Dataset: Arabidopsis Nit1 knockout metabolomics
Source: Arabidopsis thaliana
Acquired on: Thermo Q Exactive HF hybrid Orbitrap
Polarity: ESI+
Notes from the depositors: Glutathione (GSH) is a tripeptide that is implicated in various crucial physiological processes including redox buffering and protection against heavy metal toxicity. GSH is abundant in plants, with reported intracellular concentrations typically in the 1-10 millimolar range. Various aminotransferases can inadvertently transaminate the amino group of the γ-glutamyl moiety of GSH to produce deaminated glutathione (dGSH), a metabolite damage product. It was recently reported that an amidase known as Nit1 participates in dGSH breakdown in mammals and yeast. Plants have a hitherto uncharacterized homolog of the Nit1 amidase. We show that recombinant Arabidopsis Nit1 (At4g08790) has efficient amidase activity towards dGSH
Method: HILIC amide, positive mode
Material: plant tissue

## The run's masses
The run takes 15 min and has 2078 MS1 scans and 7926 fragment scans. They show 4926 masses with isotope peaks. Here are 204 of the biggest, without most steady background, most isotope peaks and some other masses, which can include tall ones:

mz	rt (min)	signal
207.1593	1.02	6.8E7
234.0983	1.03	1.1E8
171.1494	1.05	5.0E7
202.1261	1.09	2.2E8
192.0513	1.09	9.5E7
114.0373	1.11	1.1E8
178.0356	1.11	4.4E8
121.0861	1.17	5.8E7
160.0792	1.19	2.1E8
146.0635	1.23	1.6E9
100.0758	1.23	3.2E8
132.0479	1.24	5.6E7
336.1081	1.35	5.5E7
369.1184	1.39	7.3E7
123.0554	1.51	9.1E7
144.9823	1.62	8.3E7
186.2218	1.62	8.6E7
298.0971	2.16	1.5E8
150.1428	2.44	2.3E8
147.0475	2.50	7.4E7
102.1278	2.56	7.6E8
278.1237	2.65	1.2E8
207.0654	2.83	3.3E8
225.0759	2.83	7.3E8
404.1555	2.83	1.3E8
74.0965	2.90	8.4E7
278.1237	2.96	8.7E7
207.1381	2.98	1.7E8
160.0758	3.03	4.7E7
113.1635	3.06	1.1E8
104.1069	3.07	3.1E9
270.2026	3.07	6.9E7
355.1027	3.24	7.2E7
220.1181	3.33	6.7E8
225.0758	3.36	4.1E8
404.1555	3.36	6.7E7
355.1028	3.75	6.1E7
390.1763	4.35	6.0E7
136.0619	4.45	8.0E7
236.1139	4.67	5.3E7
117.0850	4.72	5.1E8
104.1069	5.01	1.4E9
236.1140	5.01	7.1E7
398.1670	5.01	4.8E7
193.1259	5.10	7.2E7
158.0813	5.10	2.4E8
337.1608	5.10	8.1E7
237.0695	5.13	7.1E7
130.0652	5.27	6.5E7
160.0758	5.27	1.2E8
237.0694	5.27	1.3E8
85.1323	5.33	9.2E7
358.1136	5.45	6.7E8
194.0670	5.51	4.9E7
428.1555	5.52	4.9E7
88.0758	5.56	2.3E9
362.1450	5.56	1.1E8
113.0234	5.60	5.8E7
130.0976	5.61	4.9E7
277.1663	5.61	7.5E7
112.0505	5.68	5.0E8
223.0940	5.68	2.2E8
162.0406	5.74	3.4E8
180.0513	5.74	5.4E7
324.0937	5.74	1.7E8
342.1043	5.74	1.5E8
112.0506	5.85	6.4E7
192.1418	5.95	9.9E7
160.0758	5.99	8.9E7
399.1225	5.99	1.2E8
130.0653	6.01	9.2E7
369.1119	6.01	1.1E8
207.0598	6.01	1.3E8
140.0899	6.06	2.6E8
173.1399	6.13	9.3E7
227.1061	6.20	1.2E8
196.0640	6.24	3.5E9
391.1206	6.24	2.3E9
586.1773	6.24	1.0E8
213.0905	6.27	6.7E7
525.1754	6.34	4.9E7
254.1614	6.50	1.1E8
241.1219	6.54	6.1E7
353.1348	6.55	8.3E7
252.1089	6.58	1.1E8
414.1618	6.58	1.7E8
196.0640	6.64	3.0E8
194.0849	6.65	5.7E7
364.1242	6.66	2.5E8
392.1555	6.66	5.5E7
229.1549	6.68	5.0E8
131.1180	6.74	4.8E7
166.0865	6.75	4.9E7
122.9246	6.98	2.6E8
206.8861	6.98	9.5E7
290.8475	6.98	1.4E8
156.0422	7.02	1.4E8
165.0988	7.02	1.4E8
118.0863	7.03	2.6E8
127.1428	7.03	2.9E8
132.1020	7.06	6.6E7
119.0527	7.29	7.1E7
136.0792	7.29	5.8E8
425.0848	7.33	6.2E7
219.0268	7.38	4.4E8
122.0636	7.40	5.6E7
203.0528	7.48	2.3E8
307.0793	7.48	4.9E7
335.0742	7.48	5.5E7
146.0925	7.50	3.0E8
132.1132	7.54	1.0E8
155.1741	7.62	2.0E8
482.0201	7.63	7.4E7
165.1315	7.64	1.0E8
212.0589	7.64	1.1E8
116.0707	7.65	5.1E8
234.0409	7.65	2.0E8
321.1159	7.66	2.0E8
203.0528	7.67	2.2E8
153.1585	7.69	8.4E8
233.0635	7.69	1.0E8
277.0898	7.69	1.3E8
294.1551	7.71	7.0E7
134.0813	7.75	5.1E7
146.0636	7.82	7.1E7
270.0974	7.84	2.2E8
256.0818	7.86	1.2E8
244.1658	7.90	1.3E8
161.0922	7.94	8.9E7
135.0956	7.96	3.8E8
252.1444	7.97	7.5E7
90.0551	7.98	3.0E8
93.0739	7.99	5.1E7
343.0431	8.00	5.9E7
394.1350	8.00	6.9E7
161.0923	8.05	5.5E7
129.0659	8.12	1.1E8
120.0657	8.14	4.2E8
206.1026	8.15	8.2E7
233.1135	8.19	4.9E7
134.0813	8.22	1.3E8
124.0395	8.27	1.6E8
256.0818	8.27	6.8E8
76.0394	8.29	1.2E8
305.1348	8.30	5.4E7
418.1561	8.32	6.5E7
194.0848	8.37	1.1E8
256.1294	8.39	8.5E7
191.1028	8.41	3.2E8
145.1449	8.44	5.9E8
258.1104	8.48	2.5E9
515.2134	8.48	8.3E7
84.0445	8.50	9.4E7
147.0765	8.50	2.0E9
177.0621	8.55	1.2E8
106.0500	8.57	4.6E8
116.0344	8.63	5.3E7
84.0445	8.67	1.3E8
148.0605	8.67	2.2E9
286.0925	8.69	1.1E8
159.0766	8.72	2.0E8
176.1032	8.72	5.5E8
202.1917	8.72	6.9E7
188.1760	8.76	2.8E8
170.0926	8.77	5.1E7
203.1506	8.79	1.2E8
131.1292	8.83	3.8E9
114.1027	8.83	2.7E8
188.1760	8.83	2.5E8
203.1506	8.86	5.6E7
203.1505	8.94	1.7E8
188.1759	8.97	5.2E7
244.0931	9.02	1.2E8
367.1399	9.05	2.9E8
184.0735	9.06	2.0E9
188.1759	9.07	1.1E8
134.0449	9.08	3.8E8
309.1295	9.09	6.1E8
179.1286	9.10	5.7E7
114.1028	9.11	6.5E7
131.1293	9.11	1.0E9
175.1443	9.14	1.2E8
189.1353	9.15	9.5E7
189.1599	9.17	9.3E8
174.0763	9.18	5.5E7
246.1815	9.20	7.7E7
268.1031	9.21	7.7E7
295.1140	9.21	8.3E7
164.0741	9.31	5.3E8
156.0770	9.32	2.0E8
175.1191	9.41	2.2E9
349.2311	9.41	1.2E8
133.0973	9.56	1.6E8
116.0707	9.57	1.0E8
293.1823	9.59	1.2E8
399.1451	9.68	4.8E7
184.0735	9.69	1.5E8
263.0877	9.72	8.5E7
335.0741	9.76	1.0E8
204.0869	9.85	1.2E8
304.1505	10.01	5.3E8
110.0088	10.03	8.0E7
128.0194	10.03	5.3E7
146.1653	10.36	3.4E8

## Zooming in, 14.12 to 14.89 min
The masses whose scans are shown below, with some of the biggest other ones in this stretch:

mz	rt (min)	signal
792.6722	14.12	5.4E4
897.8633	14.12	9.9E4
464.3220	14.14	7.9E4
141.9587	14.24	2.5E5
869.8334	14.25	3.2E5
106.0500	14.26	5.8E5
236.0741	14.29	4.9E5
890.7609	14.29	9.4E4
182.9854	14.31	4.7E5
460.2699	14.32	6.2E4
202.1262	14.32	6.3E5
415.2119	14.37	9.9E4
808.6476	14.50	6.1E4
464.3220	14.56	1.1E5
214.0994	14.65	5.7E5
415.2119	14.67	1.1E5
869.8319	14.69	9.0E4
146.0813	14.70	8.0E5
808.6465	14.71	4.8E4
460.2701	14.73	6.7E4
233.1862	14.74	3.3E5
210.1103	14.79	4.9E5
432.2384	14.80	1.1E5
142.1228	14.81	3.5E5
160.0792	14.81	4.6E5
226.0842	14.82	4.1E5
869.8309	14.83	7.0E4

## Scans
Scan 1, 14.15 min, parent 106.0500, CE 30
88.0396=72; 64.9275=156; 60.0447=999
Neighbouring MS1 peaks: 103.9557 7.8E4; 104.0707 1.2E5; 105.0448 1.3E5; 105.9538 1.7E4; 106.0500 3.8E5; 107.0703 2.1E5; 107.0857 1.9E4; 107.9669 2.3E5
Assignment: Assigned ions: 88.0396 C3H6NO2+, 60.0447 C2H6NO+. Tentatively SERINE, NC(CO)C(=O)O (C3H7NO3, [M+H]+).
Ranked candidates for C3H7NO3 [M+H]+:
  SERINE, NC(CO)C(=O)O, p=0.62
  other, p=0.38

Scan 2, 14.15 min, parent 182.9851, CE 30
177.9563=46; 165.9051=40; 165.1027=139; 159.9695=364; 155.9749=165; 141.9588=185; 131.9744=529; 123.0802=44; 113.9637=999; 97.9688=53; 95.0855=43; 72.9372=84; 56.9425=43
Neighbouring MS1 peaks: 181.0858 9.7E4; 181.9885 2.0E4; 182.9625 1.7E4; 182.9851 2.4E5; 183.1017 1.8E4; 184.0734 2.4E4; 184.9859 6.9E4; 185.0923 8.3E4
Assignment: Likely inorganic or metal-containing ion.

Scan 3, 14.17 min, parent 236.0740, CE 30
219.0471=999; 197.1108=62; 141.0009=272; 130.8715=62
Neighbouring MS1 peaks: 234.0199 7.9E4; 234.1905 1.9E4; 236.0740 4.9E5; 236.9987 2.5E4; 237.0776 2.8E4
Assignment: Composition C12H14NO2S+; not identified further. This scan alone may not settle the call.

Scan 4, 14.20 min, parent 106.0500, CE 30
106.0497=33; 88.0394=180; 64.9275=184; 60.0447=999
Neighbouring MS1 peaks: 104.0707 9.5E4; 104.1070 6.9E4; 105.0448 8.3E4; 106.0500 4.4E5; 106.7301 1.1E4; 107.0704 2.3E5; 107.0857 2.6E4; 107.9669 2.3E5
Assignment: Assigned product ions: 88.0394 C3H6NO2+, 60.0447 C2H6NO+. Tentatively SERINE, NC(CO)C(=O)O (C3H7NO3, [M+H]+).
Ranked candidates for C3H7NO3 [M+H]+:
  SERINE, NC(CO)C(=O)O, p=0.62
  other, p=0.38

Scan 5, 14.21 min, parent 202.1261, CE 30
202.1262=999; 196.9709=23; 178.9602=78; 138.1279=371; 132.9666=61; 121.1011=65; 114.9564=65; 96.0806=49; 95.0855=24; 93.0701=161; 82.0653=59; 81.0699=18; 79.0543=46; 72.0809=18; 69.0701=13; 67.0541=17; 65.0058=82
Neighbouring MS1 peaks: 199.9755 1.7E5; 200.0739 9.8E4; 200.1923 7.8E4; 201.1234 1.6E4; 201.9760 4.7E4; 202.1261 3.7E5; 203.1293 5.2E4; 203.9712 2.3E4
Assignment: [M+H]+ of C10H19NOS, probably 9-methanesulfinylnonanenitrile, C[S+]([O-])CCCCCCCCC#N.
Ranked candidates for C10H19NOS [M+H]+:
  9-methanesulfinylnonanenitrile, C[S+]([O-])CCCCCCCCC#N, p=0.78
  other, p=0.22

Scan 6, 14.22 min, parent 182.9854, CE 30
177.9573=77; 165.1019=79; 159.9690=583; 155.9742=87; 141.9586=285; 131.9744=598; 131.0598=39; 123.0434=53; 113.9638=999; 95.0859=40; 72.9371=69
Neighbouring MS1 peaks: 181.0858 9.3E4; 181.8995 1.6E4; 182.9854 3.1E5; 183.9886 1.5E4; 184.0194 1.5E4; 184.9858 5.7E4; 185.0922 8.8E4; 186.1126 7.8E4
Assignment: Likely inorganic or metal-containing ion.

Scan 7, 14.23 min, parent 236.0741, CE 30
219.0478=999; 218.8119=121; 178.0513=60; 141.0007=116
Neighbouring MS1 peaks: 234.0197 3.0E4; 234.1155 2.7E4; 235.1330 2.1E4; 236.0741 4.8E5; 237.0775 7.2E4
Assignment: [M+NH4]+ of C12H10O2S; a weak lead is Diphenylsulfone, O=S(=O)(c1ccccc1)c1ccccc1 or something close to it.
Ranked candidates for C12H10O2S [M+NH4]+:
  Diphenylsulfone, O=S(=O)(c1ccccc1)c1ccccc1, p=0.32
  other, p=0.68

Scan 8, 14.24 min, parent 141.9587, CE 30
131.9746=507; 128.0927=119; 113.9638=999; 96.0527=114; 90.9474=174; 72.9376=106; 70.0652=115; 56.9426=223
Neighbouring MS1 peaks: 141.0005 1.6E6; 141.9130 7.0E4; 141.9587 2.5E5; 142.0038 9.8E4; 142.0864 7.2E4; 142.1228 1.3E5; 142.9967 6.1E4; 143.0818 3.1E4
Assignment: Likely inorganic or metal-containing ion. The spectrum may be mixed.

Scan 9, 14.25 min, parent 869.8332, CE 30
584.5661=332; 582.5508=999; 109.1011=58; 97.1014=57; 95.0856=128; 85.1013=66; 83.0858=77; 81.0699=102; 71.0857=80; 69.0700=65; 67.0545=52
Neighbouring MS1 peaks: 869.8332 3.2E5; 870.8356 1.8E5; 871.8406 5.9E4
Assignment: Low-mass fragments fit 95.0856 C7H11+, 85.1013 C6H13+, 83.0858 C6H11+, 81.0699 C6H9+, 71.0857 C5H11+.

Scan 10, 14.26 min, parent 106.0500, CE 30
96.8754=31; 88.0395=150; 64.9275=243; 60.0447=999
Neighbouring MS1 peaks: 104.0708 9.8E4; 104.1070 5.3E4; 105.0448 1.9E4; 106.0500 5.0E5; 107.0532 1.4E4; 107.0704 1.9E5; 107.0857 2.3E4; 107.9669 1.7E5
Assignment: Tentatively SERINE, NC(CO)C(=O)O (C3H7NO3, [M+H]+). Likely class: Carboxylic acids and derivatives.
Ranked candidates for C3H7NO3 [M+H]+:
  SERINE, NC(CO)C(=O)O, p=0.62
  other, p=0.38

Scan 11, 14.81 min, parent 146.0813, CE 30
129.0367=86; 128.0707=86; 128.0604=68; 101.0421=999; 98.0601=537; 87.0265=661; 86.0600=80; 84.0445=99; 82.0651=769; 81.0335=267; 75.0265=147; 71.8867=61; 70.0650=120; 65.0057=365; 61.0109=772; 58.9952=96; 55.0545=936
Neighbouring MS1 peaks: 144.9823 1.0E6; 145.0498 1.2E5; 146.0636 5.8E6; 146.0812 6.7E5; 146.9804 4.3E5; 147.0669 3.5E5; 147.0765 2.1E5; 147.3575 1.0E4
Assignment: Composition C6H12NO3+; not identified further. The spectrum may be mixed.

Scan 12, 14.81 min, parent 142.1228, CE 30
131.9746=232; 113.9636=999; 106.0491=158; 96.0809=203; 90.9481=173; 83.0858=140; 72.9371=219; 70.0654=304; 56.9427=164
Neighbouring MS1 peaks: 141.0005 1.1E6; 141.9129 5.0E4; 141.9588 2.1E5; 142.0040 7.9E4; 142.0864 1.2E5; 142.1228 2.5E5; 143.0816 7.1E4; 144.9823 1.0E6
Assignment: Composition C8H16NO+; not identified further. May be an in-source fragment. Much of the strong signal is not assigned to this ion. The spectrum may be mixed.

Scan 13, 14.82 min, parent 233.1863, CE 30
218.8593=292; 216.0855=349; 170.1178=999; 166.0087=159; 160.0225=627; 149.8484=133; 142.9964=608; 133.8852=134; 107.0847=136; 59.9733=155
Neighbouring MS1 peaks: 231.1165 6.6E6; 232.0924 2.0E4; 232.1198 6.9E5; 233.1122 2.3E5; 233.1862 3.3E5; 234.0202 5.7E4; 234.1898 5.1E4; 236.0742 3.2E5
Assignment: Tentative composition C11H25N2O3+. Much of the strong signal is not assigned to this ion.

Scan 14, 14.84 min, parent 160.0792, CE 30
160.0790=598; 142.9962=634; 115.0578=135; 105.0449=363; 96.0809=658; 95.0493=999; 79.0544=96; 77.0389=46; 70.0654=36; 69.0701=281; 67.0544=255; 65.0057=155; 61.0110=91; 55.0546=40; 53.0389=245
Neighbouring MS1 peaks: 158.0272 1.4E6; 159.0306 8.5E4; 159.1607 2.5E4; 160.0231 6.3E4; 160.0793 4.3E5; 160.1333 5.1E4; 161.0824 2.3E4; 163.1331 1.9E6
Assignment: Assigned product ions: 96.0809 C6H10N+, 95.0493 C6H7O+, 69.0701 C5H9+. Tentatively 6-methylsulfinylhexanenitrile, C[S+]([O-])CCCCCC#N (C7H13NOS, [M+H]+).
Ranked candidates for C7H13NOS [M+H]+:
  6-methylsulfinylhexanenitrile, C[S+]([O-])CCCCCC#N, p=0.52
  6-(methylthio)hexanenitrile oxide, CSCCCCCC#[N+][O-], p=0.07
  other, p=0.41

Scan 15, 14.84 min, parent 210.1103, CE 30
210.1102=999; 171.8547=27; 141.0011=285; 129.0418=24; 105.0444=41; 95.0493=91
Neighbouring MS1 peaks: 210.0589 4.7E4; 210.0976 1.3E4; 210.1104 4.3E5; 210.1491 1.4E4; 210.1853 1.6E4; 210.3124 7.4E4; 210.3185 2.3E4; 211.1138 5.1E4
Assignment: Composition C9H17NNaO3+; not identified further. This ion alone may not settle the call.

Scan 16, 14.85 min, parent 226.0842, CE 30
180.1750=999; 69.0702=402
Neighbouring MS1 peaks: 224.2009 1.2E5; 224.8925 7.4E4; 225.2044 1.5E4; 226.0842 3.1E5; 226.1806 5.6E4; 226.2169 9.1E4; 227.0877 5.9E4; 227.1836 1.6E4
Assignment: Composition C9H17KNO3+; not identified further. This ion alone may not settle the call.

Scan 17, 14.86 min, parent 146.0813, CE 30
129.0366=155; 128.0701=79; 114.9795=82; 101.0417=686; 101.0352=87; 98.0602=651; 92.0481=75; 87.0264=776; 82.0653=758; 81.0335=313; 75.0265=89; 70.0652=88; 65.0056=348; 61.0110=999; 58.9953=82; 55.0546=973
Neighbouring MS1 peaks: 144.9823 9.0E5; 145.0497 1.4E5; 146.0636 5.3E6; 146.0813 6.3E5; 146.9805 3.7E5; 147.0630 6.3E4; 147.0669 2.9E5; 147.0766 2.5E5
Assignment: Peaks explained: 128.0701 C6H10NO2+, 98.0602 C5H8NO+, 82.0653 C5H8N+, 81.0335 C5H5O+, 70.0652 C4H8N+, 55.0546 C4H7+. Composition C6H12NO3+; not identified further. The spectrum may be mixed.

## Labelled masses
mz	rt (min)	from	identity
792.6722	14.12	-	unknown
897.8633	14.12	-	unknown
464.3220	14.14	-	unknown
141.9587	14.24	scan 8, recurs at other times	probably an inorganic or metal-containing ion (perhaps background, or a peak's tail)
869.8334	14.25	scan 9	unknown
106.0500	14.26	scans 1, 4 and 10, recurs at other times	tentatively SERINE, C3H7NO3 [M+H]+ (perhaps background, or a peak's tail)
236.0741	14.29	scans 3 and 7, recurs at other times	tentatively Diphenylsulfone or an isomer, C12H10O2S [M+NH4]+, usually a lab contaminant (perhaps background, or a peak's tail)
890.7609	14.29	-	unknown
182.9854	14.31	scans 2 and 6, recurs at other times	probably an inorganic or metal-containing ion (perhaps background, or a peak's tail)
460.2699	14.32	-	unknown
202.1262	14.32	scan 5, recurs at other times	likely 9-methanesulfinylnonanenitrile, C10H19NOS [M+H]+ (perhaps background, or a peak's tail)
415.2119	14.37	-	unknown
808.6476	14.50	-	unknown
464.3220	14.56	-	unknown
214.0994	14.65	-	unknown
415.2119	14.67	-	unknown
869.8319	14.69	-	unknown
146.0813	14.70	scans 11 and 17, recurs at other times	probably C6H12NO3+ (the spectrum may be mixed) (perhaps background, or a peak's tail)
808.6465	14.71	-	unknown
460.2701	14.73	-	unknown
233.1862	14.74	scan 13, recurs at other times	tentatively C11H25N2O3+ (the spectrum may be mixed) (perhaps background, or a peak's tail)
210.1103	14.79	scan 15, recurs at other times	probably C9H17NNaO3+ (perhaps background, or a peak's tail)
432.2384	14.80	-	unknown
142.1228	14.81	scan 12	probably C8H16NO+ (the spectrum may be mixed)
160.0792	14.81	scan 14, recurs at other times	tentatively 6-methylsulfinylhexanenitrile, C7H13NOS [M+H]+ (perhaps background, or a peak's tail)
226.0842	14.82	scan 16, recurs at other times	probably C9H17KNO3+ (perhaps background, or a peak's tail)
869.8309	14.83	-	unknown